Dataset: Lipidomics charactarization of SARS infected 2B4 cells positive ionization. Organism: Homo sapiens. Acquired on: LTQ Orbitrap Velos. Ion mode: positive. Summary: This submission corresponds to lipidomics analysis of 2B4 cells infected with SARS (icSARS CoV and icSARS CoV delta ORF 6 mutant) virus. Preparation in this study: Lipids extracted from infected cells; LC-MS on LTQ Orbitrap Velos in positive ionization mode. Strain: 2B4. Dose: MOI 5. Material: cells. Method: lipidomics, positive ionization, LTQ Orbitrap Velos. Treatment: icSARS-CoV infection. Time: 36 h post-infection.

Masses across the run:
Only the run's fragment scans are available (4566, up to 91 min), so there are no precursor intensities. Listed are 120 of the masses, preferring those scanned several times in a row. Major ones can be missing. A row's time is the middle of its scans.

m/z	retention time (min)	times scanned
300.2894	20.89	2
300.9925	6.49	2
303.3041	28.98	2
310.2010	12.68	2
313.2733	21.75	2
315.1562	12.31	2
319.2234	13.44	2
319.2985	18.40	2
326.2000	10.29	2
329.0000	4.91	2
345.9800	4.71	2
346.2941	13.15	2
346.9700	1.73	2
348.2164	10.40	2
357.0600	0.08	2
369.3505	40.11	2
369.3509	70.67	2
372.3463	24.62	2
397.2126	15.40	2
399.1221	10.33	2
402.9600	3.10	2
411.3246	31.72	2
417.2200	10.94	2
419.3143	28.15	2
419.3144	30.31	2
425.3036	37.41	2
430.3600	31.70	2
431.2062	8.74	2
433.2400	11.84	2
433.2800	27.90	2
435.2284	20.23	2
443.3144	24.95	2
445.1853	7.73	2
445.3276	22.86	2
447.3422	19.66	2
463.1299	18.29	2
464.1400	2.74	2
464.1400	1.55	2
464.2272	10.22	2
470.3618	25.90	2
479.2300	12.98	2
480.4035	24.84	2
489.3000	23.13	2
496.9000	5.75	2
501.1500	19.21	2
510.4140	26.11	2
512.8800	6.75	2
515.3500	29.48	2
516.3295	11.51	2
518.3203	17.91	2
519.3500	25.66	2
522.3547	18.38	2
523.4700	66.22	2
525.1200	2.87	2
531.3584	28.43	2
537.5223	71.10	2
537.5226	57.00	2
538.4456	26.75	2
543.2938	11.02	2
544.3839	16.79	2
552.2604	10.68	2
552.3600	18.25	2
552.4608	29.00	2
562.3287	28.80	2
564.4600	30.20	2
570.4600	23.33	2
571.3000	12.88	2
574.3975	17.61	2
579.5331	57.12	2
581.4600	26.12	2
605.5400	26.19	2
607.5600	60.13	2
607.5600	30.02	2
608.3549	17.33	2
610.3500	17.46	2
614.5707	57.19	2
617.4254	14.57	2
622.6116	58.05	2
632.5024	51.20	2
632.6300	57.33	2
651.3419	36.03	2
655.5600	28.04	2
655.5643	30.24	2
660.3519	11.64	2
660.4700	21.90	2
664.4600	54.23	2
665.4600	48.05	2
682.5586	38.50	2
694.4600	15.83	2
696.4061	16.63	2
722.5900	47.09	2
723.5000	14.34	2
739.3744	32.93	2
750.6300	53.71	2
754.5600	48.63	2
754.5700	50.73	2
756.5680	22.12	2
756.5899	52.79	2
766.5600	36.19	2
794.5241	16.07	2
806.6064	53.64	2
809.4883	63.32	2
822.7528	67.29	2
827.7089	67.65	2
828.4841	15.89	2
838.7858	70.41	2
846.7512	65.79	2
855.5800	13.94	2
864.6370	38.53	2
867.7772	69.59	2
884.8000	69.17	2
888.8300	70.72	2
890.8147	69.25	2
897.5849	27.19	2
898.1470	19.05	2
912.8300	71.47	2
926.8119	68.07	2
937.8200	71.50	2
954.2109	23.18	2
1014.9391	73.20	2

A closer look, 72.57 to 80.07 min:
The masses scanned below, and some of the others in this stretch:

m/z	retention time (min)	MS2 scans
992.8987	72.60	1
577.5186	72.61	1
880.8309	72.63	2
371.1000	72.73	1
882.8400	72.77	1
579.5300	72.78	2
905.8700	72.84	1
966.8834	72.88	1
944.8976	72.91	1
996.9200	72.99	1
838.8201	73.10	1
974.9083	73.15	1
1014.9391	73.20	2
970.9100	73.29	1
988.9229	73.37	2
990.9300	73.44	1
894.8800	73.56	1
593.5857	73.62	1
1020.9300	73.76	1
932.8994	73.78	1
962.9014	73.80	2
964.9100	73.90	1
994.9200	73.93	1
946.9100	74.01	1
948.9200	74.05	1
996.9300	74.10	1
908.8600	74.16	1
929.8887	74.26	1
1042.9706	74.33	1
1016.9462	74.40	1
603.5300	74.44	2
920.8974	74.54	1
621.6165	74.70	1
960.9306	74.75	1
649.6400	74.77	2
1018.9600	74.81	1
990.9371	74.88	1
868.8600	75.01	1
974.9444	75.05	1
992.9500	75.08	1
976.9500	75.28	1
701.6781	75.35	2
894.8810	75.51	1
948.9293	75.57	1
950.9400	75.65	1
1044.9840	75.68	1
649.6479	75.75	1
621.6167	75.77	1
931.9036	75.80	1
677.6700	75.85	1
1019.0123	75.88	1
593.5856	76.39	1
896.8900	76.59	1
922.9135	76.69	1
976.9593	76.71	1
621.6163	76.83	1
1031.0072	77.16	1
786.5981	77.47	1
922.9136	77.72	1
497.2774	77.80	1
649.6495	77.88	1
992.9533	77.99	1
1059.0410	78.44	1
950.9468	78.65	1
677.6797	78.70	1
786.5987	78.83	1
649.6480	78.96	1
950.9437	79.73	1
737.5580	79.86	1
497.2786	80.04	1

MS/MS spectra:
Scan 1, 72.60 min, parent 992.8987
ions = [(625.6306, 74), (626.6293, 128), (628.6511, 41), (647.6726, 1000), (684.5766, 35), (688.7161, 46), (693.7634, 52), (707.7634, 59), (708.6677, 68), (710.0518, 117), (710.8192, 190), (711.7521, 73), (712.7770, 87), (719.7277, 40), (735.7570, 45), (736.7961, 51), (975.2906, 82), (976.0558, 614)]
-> Tentative composition C65H118NO5+. This ion alone may not settle the call.

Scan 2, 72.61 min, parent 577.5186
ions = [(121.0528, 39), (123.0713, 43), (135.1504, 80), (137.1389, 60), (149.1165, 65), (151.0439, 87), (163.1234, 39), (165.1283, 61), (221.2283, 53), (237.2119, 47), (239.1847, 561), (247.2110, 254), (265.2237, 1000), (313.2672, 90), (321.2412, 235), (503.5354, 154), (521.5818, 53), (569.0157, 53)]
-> The ion is C37H69O4+. A better scan would help confirm this. Much of the strong signal is not assigned to this ion.

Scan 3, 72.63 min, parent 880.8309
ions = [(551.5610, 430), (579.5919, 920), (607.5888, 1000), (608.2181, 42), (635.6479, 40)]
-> Tentative composition C55H110NO6+. Estimated probability 0.51.

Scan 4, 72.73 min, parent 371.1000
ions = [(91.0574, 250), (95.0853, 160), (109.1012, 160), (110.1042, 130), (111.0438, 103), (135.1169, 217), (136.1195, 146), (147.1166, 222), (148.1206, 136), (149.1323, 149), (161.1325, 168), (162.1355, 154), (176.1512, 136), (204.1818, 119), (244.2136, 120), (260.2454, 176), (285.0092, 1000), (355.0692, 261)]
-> Reads as siloxane background ion. Estimated probability 0.95.

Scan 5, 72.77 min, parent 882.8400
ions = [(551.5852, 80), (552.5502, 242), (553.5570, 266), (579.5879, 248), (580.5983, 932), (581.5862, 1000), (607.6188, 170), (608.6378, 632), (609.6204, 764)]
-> Tentative composition C55H110NO6+. What was isolated is the M+2 isotope of that ion.

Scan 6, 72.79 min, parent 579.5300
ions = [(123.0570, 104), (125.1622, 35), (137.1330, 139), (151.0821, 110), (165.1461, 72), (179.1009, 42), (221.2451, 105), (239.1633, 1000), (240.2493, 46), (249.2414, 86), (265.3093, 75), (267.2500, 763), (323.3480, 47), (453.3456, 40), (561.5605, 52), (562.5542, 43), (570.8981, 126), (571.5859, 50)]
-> The ion is C37H71O4+. A better scan would help confirm this.

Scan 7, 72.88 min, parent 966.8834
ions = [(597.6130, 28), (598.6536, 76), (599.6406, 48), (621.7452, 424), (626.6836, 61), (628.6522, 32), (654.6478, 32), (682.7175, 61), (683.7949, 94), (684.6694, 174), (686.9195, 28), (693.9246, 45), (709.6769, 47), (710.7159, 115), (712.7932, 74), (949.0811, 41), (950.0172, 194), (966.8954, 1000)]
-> Tentative composition C61H117NNaO5+. This ion alone may not settle the call.

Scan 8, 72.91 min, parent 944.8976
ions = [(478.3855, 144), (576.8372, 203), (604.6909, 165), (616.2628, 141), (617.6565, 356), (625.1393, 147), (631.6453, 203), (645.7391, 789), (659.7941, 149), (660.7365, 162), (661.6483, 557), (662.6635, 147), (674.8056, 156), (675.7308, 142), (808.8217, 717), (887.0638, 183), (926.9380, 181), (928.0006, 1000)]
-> Tentative composition C61H118NO5+. A better scan would help confirm this.

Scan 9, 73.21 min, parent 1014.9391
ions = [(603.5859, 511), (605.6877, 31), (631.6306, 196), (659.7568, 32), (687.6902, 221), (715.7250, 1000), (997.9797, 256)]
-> Tentative composition C65H124NO6+. A better scan would help confirm this.

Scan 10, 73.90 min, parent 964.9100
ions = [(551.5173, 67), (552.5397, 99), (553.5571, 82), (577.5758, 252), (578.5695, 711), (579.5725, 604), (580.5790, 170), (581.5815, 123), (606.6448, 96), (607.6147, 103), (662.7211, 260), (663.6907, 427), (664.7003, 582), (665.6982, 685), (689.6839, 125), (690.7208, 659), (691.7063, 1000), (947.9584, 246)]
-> Tentative composition C61H120NO6+. What was isolated is the M+2 isotope of that ion.

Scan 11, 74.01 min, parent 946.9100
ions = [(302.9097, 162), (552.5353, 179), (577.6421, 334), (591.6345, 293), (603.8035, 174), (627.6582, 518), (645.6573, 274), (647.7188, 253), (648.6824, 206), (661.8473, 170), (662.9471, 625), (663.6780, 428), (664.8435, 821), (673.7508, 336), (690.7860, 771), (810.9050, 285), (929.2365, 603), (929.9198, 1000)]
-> Tentative composition C61H120NO5+. A better scan would help confirm this.

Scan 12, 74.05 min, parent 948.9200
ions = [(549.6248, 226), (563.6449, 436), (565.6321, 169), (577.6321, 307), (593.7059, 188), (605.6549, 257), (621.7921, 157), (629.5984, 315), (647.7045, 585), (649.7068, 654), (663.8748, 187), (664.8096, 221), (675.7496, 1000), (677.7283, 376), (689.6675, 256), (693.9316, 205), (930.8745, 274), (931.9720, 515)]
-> Tentative composition C61H120NO5+. What was isolated is the M+2 isotope of that ion.

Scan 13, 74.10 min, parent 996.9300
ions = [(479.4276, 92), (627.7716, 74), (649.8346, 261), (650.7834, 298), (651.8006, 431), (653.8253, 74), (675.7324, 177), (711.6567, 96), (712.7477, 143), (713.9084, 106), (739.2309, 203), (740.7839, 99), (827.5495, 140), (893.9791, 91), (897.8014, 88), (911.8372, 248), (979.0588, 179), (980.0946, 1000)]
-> Tentative composition C65H122NO5+. A better scan would help confirm this.

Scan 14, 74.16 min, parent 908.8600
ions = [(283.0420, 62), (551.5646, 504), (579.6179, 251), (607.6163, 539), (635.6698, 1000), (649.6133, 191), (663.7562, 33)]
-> Tentative composition C57H114NO6+. A better scan would help confirm this. Estimated probability 0.86.
Peak assignments:
  635.6698: C43H87O2+
  649.6133: C42H81O4+

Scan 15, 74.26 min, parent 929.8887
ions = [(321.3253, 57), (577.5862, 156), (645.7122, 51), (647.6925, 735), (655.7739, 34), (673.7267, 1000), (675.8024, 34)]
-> Tentative composition C61H117O5+. A better scan would help confirm this.

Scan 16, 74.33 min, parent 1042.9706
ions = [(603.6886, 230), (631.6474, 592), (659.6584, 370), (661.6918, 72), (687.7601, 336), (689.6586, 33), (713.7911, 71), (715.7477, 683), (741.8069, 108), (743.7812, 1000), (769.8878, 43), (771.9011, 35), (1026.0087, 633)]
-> Tentative composition C67H128NO6+.

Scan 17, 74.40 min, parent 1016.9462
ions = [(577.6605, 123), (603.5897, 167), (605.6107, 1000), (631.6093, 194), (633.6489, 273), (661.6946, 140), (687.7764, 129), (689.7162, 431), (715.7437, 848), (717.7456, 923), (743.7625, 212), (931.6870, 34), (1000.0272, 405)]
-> Tentative composition C65H124NO6+. What was isolated is the M+2 isotope of that ion. Estimated probability 0.62.

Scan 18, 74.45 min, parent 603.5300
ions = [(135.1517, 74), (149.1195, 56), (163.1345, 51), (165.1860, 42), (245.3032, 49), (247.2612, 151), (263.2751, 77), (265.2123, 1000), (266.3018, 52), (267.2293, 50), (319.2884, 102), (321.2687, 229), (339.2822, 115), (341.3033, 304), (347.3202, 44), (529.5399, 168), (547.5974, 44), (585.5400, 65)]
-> The ion is C39H71O4+. A better scan would help confirm this. Much of the strong signal is not assigned to this ion.

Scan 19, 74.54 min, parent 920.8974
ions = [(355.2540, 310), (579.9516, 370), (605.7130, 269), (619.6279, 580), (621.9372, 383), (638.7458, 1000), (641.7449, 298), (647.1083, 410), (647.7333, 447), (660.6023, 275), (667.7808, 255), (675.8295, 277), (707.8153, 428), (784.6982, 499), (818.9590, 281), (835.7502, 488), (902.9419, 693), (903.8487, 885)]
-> Tentative composition C59H118NO5+. A better scan would help confirm this.

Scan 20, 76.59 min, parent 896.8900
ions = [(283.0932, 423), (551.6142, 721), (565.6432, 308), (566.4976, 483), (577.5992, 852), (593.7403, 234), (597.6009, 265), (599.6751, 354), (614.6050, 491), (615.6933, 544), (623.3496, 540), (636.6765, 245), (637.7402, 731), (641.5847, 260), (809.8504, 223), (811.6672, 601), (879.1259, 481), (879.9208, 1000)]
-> Tentative composition C57H116NO5+. What was isolated is the M+2 isotope of that ion.

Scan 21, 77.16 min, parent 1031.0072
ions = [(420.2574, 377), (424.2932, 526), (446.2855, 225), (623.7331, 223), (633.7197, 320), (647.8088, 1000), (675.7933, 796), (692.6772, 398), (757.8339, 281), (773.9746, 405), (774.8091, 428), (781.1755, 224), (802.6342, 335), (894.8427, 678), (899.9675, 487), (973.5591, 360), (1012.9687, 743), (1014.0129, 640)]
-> Tentative composition C67H132NO5+. A better scan would help confirm this.

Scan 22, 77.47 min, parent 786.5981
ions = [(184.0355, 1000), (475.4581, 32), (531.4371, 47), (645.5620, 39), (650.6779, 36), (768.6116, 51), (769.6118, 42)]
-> Tentative composition C44H85NO8P+. Estimated probability 0.82. Class: Glycerophospholipids.
Peak assignments:
  184.0355: C8H8O5+•

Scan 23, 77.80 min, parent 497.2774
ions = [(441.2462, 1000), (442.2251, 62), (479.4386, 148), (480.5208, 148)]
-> The ion is C28H43NaO4P+. This ion alone may not settle the call. Much of the strong signal is not assigned to this ion.

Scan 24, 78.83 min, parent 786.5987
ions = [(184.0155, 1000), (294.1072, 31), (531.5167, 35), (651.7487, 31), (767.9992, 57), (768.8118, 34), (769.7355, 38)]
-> Tentative composition C44H85NO8P+. Estimated probability 0.66. Class: Glycerophospholipids.
Peak assignments:
  184.0155: C7H7NO3P+

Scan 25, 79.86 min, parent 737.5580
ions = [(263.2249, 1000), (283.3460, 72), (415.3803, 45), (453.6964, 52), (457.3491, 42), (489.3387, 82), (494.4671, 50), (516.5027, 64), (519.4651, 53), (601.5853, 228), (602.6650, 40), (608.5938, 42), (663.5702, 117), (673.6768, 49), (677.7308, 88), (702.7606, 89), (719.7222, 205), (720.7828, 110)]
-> Ranked ion formulas (unconfirmed): C42H78N2O6P+, score 0.09.

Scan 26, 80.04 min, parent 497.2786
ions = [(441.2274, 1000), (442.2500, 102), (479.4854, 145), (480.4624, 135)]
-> The ion is C28H43NaO4P+. This ion alone may not settle the call. Much of the strong signal is not assigned to this ion.

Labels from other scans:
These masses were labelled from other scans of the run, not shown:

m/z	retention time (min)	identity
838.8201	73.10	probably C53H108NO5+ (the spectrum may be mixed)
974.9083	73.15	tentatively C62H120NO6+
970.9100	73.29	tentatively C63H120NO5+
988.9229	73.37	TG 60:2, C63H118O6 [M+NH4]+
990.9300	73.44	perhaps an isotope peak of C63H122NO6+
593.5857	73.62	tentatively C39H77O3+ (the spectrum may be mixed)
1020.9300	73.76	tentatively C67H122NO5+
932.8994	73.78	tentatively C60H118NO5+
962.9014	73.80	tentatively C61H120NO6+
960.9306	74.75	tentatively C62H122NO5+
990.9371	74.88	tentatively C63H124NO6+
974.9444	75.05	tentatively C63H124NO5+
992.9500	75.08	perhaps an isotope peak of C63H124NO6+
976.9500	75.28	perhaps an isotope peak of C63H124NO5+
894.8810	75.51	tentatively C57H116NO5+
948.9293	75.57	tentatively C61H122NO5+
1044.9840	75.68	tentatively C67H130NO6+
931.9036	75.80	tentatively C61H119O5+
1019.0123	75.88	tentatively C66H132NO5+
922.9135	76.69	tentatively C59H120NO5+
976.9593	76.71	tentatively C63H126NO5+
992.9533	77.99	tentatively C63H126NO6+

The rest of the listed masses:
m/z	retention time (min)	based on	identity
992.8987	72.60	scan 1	tentatively C65H118NO5+
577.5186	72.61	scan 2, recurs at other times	probably C37H69O4+ (the spectrum may be mixed) (perhaps background, or a peak's tail)
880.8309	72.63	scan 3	tentatively C55H110NO6+
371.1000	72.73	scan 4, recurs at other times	probably a siloxane background ion (perhaps background, or a peak's tail)
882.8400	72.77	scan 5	perhaps an isotope peak of C55H110NO6+
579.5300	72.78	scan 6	probably C37H71O4+
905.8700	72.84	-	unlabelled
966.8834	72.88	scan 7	tentatively C61H117NNaO5+
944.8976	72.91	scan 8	tentatively C61H118NO5+
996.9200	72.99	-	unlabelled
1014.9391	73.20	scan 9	tentatively C65H124NO6+
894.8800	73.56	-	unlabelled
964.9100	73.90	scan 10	perhaps an isotope peak of C61H120NO6+
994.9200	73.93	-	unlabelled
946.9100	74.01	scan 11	tentatively C61H120NO5+
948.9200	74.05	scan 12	perhaps an isotope peak of C61H120NO5+
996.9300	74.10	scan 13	tentatively C65H122NO5+
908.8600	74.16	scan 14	tentatively C57H114NO6+
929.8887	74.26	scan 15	tentatively C61H117O5+
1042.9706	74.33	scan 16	tentatively C67H128NO6+
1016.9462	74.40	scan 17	perhaps an isotope peak of C65H124NO6+
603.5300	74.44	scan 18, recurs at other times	probably C39H71O4+ (the spectrum may be mixed) (perhaps background, or a peak's tail)
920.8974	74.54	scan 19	tentatively C59H118NO5+
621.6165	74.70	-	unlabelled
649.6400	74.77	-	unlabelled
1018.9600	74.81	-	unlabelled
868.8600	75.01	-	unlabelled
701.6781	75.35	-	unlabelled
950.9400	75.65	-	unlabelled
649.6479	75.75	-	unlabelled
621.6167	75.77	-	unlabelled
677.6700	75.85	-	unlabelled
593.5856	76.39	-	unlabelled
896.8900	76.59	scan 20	perhaps an isotope peak of C57H116NO5+
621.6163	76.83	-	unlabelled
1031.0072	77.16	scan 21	tentatively C67H132NO5+
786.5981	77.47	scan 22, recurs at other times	tentatively C44H85NO8P+ (perhaps background, or a peak's tail)
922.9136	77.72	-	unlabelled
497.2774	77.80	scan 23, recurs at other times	probably C28H43NaO4P+ (the spectrum may be mixed) (perhaps background, or a peak's tail)
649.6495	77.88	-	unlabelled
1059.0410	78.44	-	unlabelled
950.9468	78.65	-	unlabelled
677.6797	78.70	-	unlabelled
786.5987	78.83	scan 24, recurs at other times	tentatively C44H85NO8P+ (perhaps background, or a peak's tail)
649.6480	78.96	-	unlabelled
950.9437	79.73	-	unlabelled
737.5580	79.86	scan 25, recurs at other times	unlabelled (perhaps background, or a peak's tail)
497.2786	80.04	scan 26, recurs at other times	probably C28H43NaO4P+ (the spectrum may be mixed) (perhaps background, or a peak's tail)